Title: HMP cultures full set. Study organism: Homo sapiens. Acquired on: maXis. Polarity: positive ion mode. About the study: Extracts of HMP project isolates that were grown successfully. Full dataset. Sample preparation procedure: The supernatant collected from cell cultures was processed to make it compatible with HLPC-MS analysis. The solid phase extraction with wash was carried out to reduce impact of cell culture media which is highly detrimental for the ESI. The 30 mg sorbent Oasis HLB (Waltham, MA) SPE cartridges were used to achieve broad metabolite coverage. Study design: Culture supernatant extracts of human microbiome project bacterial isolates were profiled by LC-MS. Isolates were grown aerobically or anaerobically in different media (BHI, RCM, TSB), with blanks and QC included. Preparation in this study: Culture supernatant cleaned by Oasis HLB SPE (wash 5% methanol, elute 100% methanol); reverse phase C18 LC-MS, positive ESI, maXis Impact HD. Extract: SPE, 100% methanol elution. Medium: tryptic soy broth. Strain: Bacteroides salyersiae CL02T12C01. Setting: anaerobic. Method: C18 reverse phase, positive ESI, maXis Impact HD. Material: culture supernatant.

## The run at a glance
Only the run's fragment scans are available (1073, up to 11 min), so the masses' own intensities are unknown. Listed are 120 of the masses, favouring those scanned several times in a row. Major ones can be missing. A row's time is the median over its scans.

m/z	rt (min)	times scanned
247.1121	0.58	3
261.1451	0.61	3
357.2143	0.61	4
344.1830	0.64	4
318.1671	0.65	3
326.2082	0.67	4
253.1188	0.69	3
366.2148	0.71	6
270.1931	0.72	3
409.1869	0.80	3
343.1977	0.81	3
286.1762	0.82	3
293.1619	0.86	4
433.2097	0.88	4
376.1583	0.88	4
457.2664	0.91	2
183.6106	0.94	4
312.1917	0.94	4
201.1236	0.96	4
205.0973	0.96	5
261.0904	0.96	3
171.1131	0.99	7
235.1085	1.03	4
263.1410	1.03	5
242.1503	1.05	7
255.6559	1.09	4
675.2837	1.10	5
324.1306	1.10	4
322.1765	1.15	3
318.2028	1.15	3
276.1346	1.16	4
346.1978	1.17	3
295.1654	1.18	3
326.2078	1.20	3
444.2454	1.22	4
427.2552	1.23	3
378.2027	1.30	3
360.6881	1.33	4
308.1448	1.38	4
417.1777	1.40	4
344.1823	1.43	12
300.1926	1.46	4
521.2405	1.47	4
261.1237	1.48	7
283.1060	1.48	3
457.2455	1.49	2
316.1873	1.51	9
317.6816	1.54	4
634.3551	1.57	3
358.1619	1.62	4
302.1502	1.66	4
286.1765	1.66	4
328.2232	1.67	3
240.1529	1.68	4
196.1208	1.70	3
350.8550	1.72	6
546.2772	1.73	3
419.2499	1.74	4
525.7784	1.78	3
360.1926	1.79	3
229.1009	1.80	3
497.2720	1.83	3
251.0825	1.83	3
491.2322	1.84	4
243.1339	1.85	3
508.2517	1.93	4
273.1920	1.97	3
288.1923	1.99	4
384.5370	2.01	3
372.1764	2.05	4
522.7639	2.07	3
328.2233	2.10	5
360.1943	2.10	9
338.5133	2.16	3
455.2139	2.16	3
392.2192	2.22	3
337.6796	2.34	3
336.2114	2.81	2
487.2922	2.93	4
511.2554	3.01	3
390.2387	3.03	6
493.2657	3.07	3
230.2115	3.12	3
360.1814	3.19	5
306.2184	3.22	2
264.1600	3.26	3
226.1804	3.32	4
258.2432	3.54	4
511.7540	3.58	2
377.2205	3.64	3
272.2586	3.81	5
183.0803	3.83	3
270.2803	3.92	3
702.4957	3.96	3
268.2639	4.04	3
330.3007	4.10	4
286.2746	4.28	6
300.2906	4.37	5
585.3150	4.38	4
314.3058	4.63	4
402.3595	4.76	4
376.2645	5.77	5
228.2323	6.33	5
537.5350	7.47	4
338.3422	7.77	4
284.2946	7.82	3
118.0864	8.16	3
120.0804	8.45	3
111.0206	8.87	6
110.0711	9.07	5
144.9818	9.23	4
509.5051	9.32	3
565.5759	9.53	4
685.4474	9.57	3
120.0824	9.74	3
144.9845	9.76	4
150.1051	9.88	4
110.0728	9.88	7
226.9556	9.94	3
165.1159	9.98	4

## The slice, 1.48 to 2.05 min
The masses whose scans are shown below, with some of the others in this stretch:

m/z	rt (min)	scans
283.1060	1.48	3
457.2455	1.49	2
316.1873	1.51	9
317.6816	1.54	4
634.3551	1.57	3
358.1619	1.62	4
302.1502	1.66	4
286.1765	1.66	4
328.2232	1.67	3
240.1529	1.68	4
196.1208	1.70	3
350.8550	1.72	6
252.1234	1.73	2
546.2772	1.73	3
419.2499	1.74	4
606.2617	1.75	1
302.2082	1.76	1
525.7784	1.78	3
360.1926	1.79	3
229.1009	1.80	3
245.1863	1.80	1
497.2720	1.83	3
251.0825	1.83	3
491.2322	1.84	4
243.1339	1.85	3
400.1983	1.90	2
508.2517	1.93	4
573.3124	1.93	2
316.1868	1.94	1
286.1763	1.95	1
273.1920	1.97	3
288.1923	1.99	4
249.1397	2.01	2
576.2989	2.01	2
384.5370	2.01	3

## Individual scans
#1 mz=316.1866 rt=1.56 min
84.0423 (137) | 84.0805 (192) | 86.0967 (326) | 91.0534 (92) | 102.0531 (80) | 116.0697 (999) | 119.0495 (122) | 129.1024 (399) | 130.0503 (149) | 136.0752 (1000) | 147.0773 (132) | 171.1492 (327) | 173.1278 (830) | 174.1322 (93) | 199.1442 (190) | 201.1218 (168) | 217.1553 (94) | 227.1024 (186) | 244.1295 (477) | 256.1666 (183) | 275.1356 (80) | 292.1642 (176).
Likely formula C14H25N3O5 ([M+H]+, ion C14H26N3O5+). Confidence 0.94.
Annotated peaks: 244.1295: C10H18N3O4+ loss of C4H8O; 227.1024: C10H15N2O4+ loss of C4H11NO; 217.1553: C10H21N2O3+ loss of C4H5NO2; 201.1218: C9H17N2O3+ loss of C5H9NO2; 199.1442: C10H19N2O2+ loss of C4H7NO3; 173.1278: C8H17N2O2+ loss of C6H9NO3; 171.1492: C9H19N2O+ loss of C5H7NO4; 147.0773: C5H11N2O3+ loss of C9H15NO2; 136.0752: C8H10NO+ loss of C6H16N2O4; 130.0503: C5H8NO3+ loss of C9H18N2O2; 129.1024: C6H13N2O+ loss of C8H13NO4; 119.0495: C8H7O+; 116.0697: C5H10NO2+; 91.0534: C7H7+; 86.0967: C5H12N+; 84.0805: C5H10N+

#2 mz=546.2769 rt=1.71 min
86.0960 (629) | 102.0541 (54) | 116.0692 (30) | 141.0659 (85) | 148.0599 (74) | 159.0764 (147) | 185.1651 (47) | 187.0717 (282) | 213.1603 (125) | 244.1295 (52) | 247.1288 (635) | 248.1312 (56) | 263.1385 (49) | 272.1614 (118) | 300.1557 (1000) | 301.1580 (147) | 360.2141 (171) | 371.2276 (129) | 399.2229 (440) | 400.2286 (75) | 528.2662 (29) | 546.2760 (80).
Likely formula C23H39N5O10 ([M+H]+, ion C23H40N5O10+). Confidence 0.99.
Annotated peaks: 546.2760: C23H40N5O10+ (precursor); 300.1557: C13H22N3O5+; 263.1385: C14H19N2O3+; 247.1288: C10H19N2O5+; 244.1295: C10H18N3O4+; 213.1603: C11H21N2O2+; 187.0717: C7H11N2O4+; 185.1651: C10H21N2O+; 159.0764: C6H11N2O3+; 148.0599: C5H10NO4+; 141.0659: C6H9N2O2+; 102.0541: C4H8NO2+; 86.0960: C5H12N+

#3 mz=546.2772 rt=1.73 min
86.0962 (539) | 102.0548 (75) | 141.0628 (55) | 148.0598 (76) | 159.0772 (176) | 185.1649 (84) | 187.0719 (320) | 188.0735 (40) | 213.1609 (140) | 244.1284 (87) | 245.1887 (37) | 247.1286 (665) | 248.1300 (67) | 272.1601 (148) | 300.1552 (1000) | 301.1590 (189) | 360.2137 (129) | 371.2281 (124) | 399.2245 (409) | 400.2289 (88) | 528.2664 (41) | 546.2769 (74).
Likely formula C23H39N5O10 ([M+H]+, ion C23H40N5O10+). Confidence 0.99.
Annotated peaks: 528.2664: C23H38N5O9+ loss of H2O; 300.1552: C13H22N3O5+; 272.1601: C12H22N3O4+; 247.1286: C10H19N2O5+; 244.1284: C10H18N3O4+; 213.1609: C11H21N2O2+; 187.0719: C7H11N2O4+; 185.1649: C10H21N2O+; 159.0772: C6H11N2O3+; 148.0598: C5H10NO4+; 102.0548: C4H8NO2+; 86.0962: C5H12N+

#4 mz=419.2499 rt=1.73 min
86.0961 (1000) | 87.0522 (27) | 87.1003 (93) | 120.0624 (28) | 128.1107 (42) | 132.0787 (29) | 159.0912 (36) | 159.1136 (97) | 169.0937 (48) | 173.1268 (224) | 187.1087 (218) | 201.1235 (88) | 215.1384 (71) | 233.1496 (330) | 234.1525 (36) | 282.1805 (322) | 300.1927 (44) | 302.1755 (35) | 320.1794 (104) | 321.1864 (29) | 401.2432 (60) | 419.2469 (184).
Likely formula C18H34N4O7 ([M+H]+, ion C18H35N4O7+). Confidence 0.91.
Annotated peaks: 419.2469: C18H35N4O7+ (precursor); 320.1794: C13H26N3O6+ loss of C5H9NO; 282.1805: C14H24N3O3+ loss of C4H11NO4; 233.1496: C10H21N2O4+ loss of C8H14N2O3; 215.1384: C10H19N2O3+; 201.1235: C9H17N2O3+; 187.1087: C8H15N2O3+; 173.1268: C8H17N2O2+; 159.1136: C7H15N2O2+; 86.0961: C5H12N+
Candidates for C18H34N4O7 [M+H]+, with the chance of each: CC(C)CC(NC(=O)C(CO)NC(=O)C(N)C(C)C)C(=O)NC(C(=O)O)C(C)O (in silico) (0.08); CCC(C)C(NC(=O)C(CO)NC(=O)C(N)C(C)C)C(=O)NC(C(=O)O)C(C)O (in silico) (0.03); not listed (0.89)

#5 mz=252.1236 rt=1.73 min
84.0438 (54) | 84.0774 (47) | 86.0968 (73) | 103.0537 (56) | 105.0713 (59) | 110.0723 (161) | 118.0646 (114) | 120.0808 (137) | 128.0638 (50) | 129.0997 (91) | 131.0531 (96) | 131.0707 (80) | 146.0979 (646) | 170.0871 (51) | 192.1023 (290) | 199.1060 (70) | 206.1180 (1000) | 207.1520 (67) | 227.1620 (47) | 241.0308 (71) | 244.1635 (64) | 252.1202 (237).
Composition C13H18NO4+; not identified further. May be an in-source fragment. Confidence 1.00.
Annotated peaks: 252.1202: C13H18NO4+ (precursor); 206.1180: C12H16NO2+ loss of CH2O2; 192.1023: C11H14NO2+ loss of C2H4O2; 131.0707: C6H11O3+ loss of C7H7NO; 120.0808: C8H10N+ loss of C5H8O4; 118.0646: C8H8N+ loss of C5H10O4; 103.0537: C8H7+ loss of C5H11NO4; 86.0968: C5H12N+ loss of C8H6O4; 84.0438: C4H6NO+ loss of C9H12O3

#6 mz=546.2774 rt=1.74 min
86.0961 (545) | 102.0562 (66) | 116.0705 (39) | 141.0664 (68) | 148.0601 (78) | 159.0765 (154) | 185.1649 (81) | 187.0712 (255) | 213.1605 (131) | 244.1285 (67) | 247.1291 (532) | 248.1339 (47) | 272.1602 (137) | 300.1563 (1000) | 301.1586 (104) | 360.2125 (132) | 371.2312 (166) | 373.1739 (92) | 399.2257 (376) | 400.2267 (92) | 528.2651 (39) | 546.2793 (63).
Likely formula C23H39N5O10 ([M+H]+, ion C23H40N5O10+). Confidence 0.99.
Annotated peaks: 546.2793: C23H40N5O10+ (precursor); 371.2312: C22H31N2O3+; 360.2125: C16H30N3O6+ loss of C7H10N2O4; 272.1602: C12H22N3O4+; 247.1291: C10H19N2O5+; 244.1285: C10H18N3O4+; 213.1605: C11H21N2O2+; 187.0712: C7H11N2O4+; 185.1649: C10H21N2O+; 159.0765: C6H11N2O3+; 148.0601: C5H10NO4+; 141.0664: C6H9N2O2+; 86.0961: C5H12N+

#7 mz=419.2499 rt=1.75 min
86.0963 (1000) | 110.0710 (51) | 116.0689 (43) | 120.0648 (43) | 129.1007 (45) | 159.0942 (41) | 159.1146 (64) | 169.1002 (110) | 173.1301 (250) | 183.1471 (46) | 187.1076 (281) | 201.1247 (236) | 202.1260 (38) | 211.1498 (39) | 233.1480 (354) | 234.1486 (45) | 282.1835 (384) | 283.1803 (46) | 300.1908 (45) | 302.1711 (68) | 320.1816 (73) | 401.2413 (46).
Likely formula C18H34N4O7 ([M+H]+, ion C18H35N4O7+). Confidence 0.97.
Annotated peaks: 401.2413: C18H33N4O6+ loss of H2O; 320.1816: C13H26N3O6+ loss of C5H9NO; 302.1711: C13H24N3O5+ loss of C5H11NO2; 300.1908: C14H26N3O4+ loss of C4H9NO3; 233.1480: C10H21N2O4+ loss of C8H14N2O3; 201.1247: C12H15N3+•; 187.1076: C8H15N2O3+; 169.1002: C13H13+; 120.0648: C4H10NO3+; 110.0710: C5H8N3+; 86.0963: C5H12N+
Candidates for C18H34N4O7 [M+H]+, with the chance of each: CC(C)CC(NC(=O)C(CO)NC(=O)C(N)C(C)C)C(=O)NC(C(=O)O)C(C)O (in silico) (0.08); CCC(C)C(NC(=O)C(CO)NC(=O)C(N)C(C)C)C(=O)NC(C(=O)O)C(C)O (in silico) (0.04); not listed (0.88)

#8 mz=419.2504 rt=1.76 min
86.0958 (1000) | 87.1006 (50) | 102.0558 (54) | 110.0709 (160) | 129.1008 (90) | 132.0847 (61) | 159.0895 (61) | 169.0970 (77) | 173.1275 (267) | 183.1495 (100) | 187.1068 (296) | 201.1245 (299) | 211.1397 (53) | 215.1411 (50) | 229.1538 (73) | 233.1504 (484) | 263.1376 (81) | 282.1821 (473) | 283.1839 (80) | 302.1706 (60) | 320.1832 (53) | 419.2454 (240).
Likely formula C18H34N4O7 ([M+H]+, ion C18H35N4O7+). Confidence 0.95. Class: Polypeptides.
Annotated peaks: 419.2454: C18H35N4O7+ (precursor); 302.1706: C13H24N3O5+ loss of C5H11NO2; 233.1504: C10H21N2O4+ loss of C8H14N2O3; 229.1538: C11H21N2O3+ loss of C7H14N2O4; 211.1397: C6H19N4O4+; 201.1245: C9H17N2O3+; 187.1068: C8H15N2O3+; 183.1495: C10H19N2O+; 173.1275: C8H17N2O2+; 169.0970: C8H13N2O2+; 129.1008: C6H13N2O+; 110.0709: C5H8N3+; 102.0558: C4H8NO2+; 86.0958: C5H12N+
Candidates for C18H34N4O7 [M+H]+, with the chance of each: CC(C)CC(NC(=O)C(CO)NC(=O)C(N)C(C)C)C(=O)NC(C(=O)O)C(C)O (in silico) (0.07); CCC(C)C(NC(=O)C(CO)NC(=O)C(N)C(C)C)C(=O)NC(C(=O)O)C(C)O (in silico) (0.03); not listed (0.90)

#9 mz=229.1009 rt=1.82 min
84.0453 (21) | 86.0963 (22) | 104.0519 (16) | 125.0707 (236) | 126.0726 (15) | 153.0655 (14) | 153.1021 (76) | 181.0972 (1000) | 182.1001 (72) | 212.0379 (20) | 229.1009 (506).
Tentatively cyclo(methionylpropyl), CSCCC1NC(=O)C2CCCN2C1=O or a related isomer (C10H16N2O2S, [M+H]+). Confidence 0.60.
Annotated peaks: 229.1009: C10H17N2O2S+ (precursor); 181.0972: C9H13N2O2+ loss of CH4S; 153.1021: C8H13N2O+ loss of C2H4OS; 125.0707: C6H9N2O+ loss of C4H8OS

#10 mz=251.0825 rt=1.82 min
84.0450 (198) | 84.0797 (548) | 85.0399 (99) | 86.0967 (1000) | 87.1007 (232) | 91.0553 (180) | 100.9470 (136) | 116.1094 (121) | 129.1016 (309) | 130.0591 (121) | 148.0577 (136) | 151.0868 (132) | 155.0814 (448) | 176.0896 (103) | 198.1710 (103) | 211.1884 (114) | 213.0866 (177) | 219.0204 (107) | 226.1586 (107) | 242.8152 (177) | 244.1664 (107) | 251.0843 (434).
Appears at about the same time as scan 9, and together they fit one molecule, C10H16N2O2S, as [M+H]+ there and [M+Na]+ here. So this ion is probably C10H16N2NaO2S+.
Annotated peaks: 251.0843: C10H16N2NaO2S+ (precursor); 155.0814: C7H11N2O2+ loss of C3H5NaS; 151.0868: C8H11N2O+ loss of C2H5NaOS; 129.1016: C6H13N2O+ loss of C4H3NaOS; 91.0553: C7H7+ loss of C3H9N2NaO2S; 86.0967: C5H12N+ loss of C5H4NNaO2S; 85.0399: C3H5N2O+ loss of C7H11NaOS; 84.0797: C5H10N+ loss of C5H6NNaO2S; 84.0450: C4H6NO+ loss of C6H10NNaOS

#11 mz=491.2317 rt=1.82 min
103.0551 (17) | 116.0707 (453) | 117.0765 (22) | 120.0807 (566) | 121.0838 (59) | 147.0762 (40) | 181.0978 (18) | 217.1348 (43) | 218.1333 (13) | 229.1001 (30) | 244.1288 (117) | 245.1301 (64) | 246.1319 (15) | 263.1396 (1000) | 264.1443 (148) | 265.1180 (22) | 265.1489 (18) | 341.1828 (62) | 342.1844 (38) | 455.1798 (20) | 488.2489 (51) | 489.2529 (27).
Likely formula C24H34N4O5S ([M+H]+, ion C24H35N4O5S+). Confidence 0.99.
Annotated peaks: 263.1396: C14H19N2O3+; 244.1288: C10H18N3O4+; 217.1348: C13H17N2O+; 120.0807: C8H10N+; 116.0707: C5H10NO2+
Candidates for C24H34N4O5S [M+H]+, with the chance of each: CSCCC(NC(=O)C1CCCN1)C(=O)NC(Cc1ccccc1)C(=O)N1CCCC1C(=O)O (in silico) (0.15); not listed (0.85)

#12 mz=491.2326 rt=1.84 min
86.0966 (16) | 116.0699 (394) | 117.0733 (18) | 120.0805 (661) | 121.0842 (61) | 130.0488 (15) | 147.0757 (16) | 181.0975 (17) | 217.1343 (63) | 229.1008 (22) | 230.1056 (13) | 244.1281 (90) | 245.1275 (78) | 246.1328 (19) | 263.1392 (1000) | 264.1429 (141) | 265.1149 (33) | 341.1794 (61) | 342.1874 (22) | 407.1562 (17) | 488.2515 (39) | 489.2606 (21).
Likely formula C24H34N4O5S ([M+H]+, ion C24H35N4O5S+). Confidence 0.99.
Annotated peaks: 263.1392: C14H19N2O3+; 245.1275: C14H17N2O2+; 244.1281: C10H18N3O4+; 217.1343: C13H17N2O+; 120.0805: C8H10N+; 116.0699: C5H10NO2+
Candidates for C24H34N4O5S [M+H]+, with the chance of each: CSCCC(NC(=O)C1CCCN1)C(=O)NC(Cc1ccccc1)C(=O)N1CCCC1C(=O)O (in silico) (0.15); not listed (0.85)

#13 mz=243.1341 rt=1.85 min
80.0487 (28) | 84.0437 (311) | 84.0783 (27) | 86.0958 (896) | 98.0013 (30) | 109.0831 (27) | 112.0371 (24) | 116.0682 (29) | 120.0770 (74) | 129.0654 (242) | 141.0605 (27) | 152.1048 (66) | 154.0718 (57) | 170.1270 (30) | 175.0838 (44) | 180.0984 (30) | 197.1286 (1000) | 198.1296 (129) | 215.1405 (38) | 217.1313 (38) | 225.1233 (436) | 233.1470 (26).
Likely formula C11H18N2O4 ([M+H]+, ion C11H19N2O4+). Confidence 0.82. Class: Carboxylic acids and derivatives.
Annotated peaks: 225.1233: C11H17N2O3+ loss of H2O; 197.1286: C10H17N2O2+ loss of CH2O2; 129.0654: C5H9N2O2+ loss of C6H10O2; 86.0958: C5H12N+ loss of C6H7NO4; 84.0437: C4H6NO+ loss of C7H13NO3
Candidates for C11H18N2O4 [M+H]+, with the chance of each: 3-(5-butan-2-yl-3,6-dioxopiperazin-2-yl)propanoic acid, CCC(C)C1NC(=O)C(CCC(=O)O)NC1=O (0.07); PyroglutamylIsoleucine, CCC(C)C(NC(=O)C1CCC(=O)N1)C(=O)O (0.06); Pyroglutamylleucine, CC(C)CC(NC(=O)C1CCC(=O)N1)C(=O)O (0.05); not listed (0.82)

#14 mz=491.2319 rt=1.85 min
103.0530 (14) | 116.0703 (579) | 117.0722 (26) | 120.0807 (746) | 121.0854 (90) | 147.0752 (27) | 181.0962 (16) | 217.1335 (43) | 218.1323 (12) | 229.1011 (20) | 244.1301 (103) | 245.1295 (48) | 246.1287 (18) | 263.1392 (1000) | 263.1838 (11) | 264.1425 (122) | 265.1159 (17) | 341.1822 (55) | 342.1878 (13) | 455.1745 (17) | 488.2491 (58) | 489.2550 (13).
Likely formula C24H34N4O5S ([M+H]+, ion C24H35N4O5S+). Confidence 0.99.
Annotated peaks: 263.1392: C14H19N2O3+; 217.1335: C13H17N2O+; 120.0807: C8H10N+; 116.0703: C5H10NO2+
Candidates for C24H34N4O5S [M+H]+, with the chance of each: CSCCC(NC(=O)C1CCCN1)C(=O)NC(Cc1ccccc1)C(=O)N1CCCC1C(=O)O (in silico) (0.15); not listed (0.85)

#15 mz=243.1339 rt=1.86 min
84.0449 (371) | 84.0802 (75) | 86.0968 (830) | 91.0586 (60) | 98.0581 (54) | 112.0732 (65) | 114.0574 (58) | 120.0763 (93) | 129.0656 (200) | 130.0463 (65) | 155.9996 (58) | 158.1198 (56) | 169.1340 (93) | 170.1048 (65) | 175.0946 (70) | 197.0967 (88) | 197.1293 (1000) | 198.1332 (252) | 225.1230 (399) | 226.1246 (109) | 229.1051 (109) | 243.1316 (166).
Likely formula C11H18N2O4 ([M+H]+, ion C11H19N2O4+). Confidence 0.94. Class: Carboxylic acids and derivatives.
Annotated peaks: 243.1316: C11H19N2O4+ (precursor); 225.1230: C11H17N2O3+ loss of H2O; 197.1293: C10H17N2O2+ loss of CH2O2; 169.1340: C9H17N2O+ loss of C2H2O3; 129.0656: C5H9N2O2+ loss of C6H10O2; 86.0968: C5H12N+ loss of C6H7NO4; 84.0802: C5H10N+ loss of C6H9NO4; 84.0449: C4H6NO+ loss of C7H13NO3
Candidates for C11H18N2O4 [M+H]+, with the chance of each: CC(C)CC1NC(=O)C(CCC(=O)O)NC1=O (0.38); Pyroglutamylleucine, CC(C)CC(NC(=O)C1CCC(=O)N1)C(=O)O (0.06); 3-(5-butan-2-yl-3,6-dioxopiperazin-2-yl)propanoic acid, CCC(C)C1NC(=O)C(CCC(=O)O)NC1=O (0.06); not listed (0.50)

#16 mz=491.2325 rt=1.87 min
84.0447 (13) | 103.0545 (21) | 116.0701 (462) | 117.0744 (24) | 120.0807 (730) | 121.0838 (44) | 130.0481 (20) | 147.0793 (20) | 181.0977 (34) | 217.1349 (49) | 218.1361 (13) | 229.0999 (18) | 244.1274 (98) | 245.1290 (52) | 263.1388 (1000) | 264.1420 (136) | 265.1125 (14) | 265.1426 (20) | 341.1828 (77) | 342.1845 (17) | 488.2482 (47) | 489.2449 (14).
Likely formula C24H34N4O5S ([M+H]+, ion C24H35N4O5S+). Confidence 0.99.
Annotated peaks: 263.1388: C14H19N2O3+; 245.1290: C14H17N2O2+; 120.0807: C8H10N+; 116.0701: C5H10NO2+
Candidates for C24H34N4O5S [M+H]+, with the chance of each: CSCCC(NC(=O)C1CCCN1)C(=O)NC(Cc1ccccc1)C(=O)N1CCCC1C(=O)O (in silico) (0.15); not listed (0.85)

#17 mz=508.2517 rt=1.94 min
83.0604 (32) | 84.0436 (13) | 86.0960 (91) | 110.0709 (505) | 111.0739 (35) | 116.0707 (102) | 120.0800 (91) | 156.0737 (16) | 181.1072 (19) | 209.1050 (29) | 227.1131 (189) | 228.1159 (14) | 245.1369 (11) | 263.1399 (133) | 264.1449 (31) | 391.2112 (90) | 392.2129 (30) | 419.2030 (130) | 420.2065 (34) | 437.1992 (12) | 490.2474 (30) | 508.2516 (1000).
Likely formula C22H33N7O7 ([M+H]+, ion C22H34N7O7+). Confidence 0.91.
Annotated peaks: 508.2516: C22H34N7O7+ (precursor); 419.2030: C19H27N6O5+ loss of C3H7NO2; 263.1399: C14H19N2O3+; 120.0800: C8H10N+; 116.0707: C5H10NO2+; 110.0709: C5H8N3+; 86.0960: C5H12N+; 83.0604: C4H7N2+
Candidates for C22H33N7O7 [M+H]+, with the chance of each: CCC(C)C(NC(=O)CNC(=O)C1CCC(=O)N1)C(=O)NC(Cc1cnc[nH]1)C(=O)NC(C)C(=O)O (in silico) (0.21); not listed (0.79)

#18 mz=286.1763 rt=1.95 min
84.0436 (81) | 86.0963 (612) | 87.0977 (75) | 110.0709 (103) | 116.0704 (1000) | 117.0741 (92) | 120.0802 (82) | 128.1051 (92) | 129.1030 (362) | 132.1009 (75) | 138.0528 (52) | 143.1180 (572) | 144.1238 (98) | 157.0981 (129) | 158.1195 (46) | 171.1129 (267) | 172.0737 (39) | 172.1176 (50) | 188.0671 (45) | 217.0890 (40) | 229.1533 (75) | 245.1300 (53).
Likely formula C13H23N3O4 ([M+H]+, ion C13H24N3O4+). Confidence 0.95. Class: Carboxylic acids and derivatives.
Annotated peaks: 229.1533: C11H21N2O3+ loss of C2H3NO; 188.0671: C6H10N3O4+ loss of C7H14; 171.1129: C8H15N2O2+ loss of C5H9NO2; 157.0981: C7H13N2O2+ loss of C6H11NO2; 143.1180: C7H15N2O+ loss of C6H9NO3; 132.1009: C6H14NO2+ loss of C7H10N2O2; 129.1030: C6H13N2O+ loss of C7H11NO3; 120.0802: C8H10N+ loss of C5H14N2O4; 116.0704: C5H10NO2+ loss of C8H14N2O2; 110.0709: C5H8N3+ loss of C8H16O4; 86.0963: C5H12N+; 84.0436: C4H6NO+
Candidates for C13H23N3O4 [M+H]+, with the chance of each: Gly-Leu-Pro, CC(C)CC(NC(=O)CN)C(=O)N1CCCC1C(=O)O (0.26); Gly-Ile-Pro, CCC(C)C(NC(=O)CN)C(=O)N1CCCC1C(=O)O (0.11); CC(C)CC(N)C(=O)NCC(=O)N1CCCC1C(=O)O (0.05); not listed (0.58)

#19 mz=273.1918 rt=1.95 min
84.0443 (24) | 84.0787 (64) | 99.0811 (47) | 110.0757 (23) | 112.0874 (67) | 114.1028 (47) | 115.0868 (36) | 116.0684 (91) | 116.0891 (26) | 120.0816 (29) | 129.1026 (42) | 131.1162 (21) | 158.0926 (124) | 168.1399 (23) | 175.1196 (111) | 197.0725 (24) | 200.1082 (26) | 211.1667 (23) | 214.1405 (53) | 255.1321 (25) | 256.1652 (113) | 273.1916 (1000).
Likely formula C12H24N4O3 ([M+H]+, ion C12H25N4O3+). Confidence 0.98. Class: Carboxylic acids and derivatives.
Annotated peaks: 273.1916: C12H25N4O3+ (precursor); 256.1652: C12H22N3O3+ loss of NH3; 175.1196: C6H15N4O2+ loss of C6H10O; 158.0926: C6H12N3O2+ loss of C6H13NO; 129.1026: C6H13N2O+ loss of C6H12N2O2; 120.0816: C8H10N+; 115.0868: C5H11N2O+ loss of C7H14N2O2; 114.1028: C5H12N3+ loss of C7H13NO3; 112.0874: C5H10N3+ loss of C7H15NO3; 99.0811: C6H11O+ loss of C6H14N4O2; 84.0443: C4H6NO+ loss of C8H19N3O2
Candidates for C12H24N4O3 [M+H]+, with the chance of each: Arg-C6:0, CCCCCC(=O)NC(CCCNC(=N)N)C(=O)O (in silico) (0.13); not listed (0.87)

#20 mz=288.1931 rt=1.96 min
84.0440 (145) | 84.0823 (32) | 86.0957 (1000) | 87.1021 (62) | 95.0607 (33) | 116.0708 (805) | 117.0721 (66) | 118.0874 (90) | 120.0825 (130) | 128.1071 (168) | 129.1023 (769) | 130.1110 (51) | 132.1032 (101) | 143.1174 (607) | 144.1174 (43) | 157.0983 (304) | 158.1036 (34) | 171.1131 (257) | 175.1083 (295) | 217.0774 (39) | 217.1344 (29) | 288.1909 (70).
Likely formula C13H25N3O4 ([M+H]+, ion C13H26N3O4+). Confidence 0.95.
Annotated peaks: 288.1909: C13H26N3O4+ (precursor); 175.1083: C7H15N2O3+ loss of C6H11NO; 171.1131: C8H15N2O2+ loss of C5H11NO2; 143.1174: C7H15N2O+ loss of C6H11NO3; 129.1023: C6H13N2O+ loss of C7H13NO3; 128.1071: C7H14NO+ loss of C6H12N2O3; 116.0708: C5H10NO2+ loss of C8H16N2O2; 86.0957: C5H12N+; 84.0440: C4H6NO+
Candidates for C13H25N3O4 [M+H]+, with the chance of each: Gly-Val-Leu, CC(C)CC(NC(=O)C(NC(=O)CN)C(C)C)C(=O)O (0.10); Gly-Leu-Val, CC(C)CC(NC(=O)CN)C(=O)NC(C(=O)O)C(C)C (0.08); Leu-Gly-Val, CC(C)CC(N)C(=O)NCC(=O)NC(C(=O)O)C(C)C (0.07); Gly-Ile-Val, CCC(C)C(NC(=O)CN)C(=O)NC(C(=O)O)C(C)C (0.06); Gly-Val-Ile, CCC(C)C(NC(=O)C(NC(=O)CN)C(C)C)C(=O)O (0.05); not listed (0.64)

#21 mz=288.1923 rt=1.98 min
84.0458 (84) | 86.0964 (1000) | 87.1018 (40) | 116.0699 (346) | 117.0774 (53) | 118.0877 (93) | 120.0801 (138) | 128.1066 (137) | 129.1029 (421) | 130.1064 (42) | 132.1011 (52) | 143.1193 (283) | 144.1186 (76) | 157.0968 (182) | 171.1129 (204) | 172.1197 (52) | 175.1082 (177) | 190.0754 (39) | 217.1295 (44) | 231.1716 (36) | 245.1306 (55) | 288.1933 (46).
Likely formula C13H25N3O4 ([M+H]+, ion C13H26N3O4+). Confidence 0.94.
Annotated peaks: 288.1933: C13H26N3O4+ (precursor); 175.1082: C7H15N2O3+ loss of C6H11NO; 171.1129: C8H15N2O2+ loss of C5H11NO2; 157.0968: C7H13N2O2+ loss of C6H13NO2; 132.1011: C6H14NO2+ loss of C7H12N2O2; 129.1029: C6H13N2O+ loss of C7H13NO3; 128.1066: C7H14NO+ loss of C6H12N2O3; 120.0801: C8H10N+; 116.0699: C5H10NO2+ loss of C8H16N2O2; 86.0964: C5H12N+
Candidates for C13H25N3O4 [M+H]+, with the chance of each: Gly-Ile-Val, CCC(C)C(NC(=O)CN)C(=O)NC(C(=O)O)C(C)C (0.17); Gly-Leu-Val, CC(C)CC(NC(=O)CN)C(=O)NC(C(=O)O)C(C)C (0.09); Gly-Val-Ile, CCC(C)C(NC(=O)C(NC(=O)CN)C(C)C)C(=O)O (0.03); not listed (0.71)

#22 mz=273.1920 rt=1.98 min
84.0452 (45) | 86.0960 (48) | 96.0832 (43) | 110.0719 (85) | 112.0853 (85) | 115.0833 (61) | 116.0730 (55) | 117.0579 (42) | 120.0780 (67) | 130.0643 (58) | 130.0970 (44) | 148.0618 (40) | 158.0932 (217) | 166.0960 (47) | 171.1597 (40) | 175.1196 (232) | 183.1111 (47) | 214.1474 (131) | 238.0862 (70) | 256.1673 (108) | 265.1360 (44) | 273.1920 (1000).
Likely formula C12H24N4O3 ([M+H]+, ion C12H25N4O3+). Confidence 0.97.
Annotated peaks: 273.1920: C12H25N4O3+ (precursor); 183.1111: C9H15N2O2+ loss of C3H10N2O; 175.1196: C6H15N4O2+ loss of C6H10O; 171.1597: C8H19N4+ loss of C4H6O3; 148.0618: C8H8N2O+•; 130.0970: C5H12N3O+ loss of C7H13NO2; 130.0643: C9H8N+; 117.0579: C8H7N+•; 110.0719: C5H8N3+ loss of C7H17NO3; 86.0960: C5H12N+ loss of C7H13N3O3; 84.0452: C4H6NO+ loss of C8H19N3O2
Candidates for C12H24N4O3 [M+H]+, with the chance of each: Arg-C6:0, CCCCCC(=O)NC(CCCNC(=N)N)C(=O)O (in silico) (0.10); CC(C)CCC(=O)NC(CCCNC(=N)N)C(=O)O (in silico) (0.03); not listed (0.87)

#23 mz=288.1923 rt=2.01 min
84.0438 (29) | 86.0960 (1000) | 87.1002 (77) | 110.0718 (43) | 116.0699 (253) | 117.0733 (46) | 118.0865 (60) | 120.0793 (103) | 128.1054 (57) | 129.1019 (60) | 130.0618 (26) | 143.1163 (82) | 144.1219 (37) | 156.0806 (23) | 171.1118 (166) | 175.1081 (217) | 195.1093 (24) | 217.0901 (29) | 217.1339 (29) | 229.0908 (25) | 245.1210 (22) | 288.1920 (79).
Likely formula C13H25N3O4 ([M+H]+, ion C13H26N3O4+). Confidence 0.96. Class: Polypeptides.
Annotated peaks: 288.1920: C13H26N3O4+ (precursor); 175.1081: C7H15N2O3+ loss of C6H11NO; 171.1118: C8H15N2O2+ loss of C5H11NO2; 129.1019: C6H13N2O+ loss of C7H13NO3; 118.0865: C5H12NO2+ loss of C8H14N2O2; 116.0699: C5H10NO2+ loss of C8H16N2O2; 110.0718: C5H8N3+ loss of C8H18O4; 86.0960: C5H12N+
Candidates for C13H25N3O4 [M+H]+, with the chance of each: Leu-Gly-Val, CC(C)CC(N)C(=O)NCC(=O)NC(C(=O)O)C(C)C (0.28); Ile-Gly-Val, CCC(C)C(N)C(=O)NCC(=O)NC(C(=O)O)C(C)C (0.17); not listed (0.55)

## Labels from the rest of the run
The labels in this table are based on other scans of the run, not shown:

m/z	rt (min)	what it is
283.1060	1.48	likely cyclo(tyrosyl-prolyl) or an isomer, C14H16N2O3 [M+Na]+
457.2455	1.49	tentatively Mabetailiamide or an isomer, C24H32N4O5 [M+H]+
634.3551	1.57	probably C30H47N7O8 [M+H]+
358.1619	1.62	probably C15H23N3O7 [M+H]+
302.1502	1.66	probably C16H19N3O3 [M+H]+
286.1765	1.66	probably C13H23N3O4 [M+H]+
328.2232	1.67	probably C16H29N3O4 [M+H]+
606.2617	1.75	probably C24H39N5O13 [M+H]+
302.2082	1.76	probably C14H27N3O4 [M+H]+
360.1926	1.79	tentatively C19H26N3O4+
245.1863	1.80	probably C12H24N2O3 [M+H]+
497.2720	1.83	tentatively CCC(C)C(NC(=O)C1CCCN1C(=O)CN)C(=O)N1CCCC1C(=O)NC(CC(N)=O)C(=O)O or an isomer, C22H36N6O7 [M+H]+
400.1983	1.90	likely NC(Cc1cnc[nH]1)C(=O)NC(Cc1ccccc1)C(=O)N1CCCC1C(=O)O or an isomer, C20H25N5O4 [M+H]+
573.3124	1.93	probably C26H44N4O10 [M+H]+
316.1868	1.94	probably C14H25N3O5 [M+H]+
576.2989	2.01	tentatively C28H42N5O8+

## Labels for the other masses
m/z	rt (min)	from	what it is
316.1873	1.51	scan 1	probably C14H25N3O5 [M+H]+
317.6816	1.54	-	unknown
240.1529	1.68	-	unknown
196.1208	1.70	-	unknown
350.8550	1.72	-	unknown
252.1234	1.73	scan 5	C13H18NO4+
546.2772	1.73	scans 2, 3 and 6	probably C23H39N5O10 [M+H]+
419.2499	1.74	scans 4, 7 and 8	probably C18H34N4O7 [M+H]+
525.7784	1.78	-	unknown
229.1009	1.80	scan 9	tentatively cyclo(methionylpropyl) or an isomer, C10H16N2O2S [M+H]+
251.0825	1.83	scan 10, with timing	probably [M+Na]+ of the molecule that gives 229.1009 (tentatively cyclo(methionylpropyl) or an isomer)
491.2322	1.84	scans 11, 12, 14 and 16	probably C24H34N4O5S [M+H]+
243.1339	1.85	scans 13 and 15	probably C11H18N2O4 [M+H]+
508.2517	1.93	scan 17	probably C22H33N7O7 [M+H]+
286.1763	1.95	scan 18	probably C13H23N3O4 [M+H]+
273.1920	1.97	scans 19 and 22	probably C12H24N4O3 [M+H]+
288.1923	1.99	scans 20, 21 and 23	probably C13H25N3O4 [M+H]+
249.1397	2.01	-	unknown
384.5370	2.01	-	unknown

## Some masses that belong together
- At 1.80 min, 2 masses probably come from one molecule, tentatively cyclo(methionylpropyl) or an isomer (C10H16N2O2S): 229.1009 [M+H]+ and 251.0825 [M+Na]+.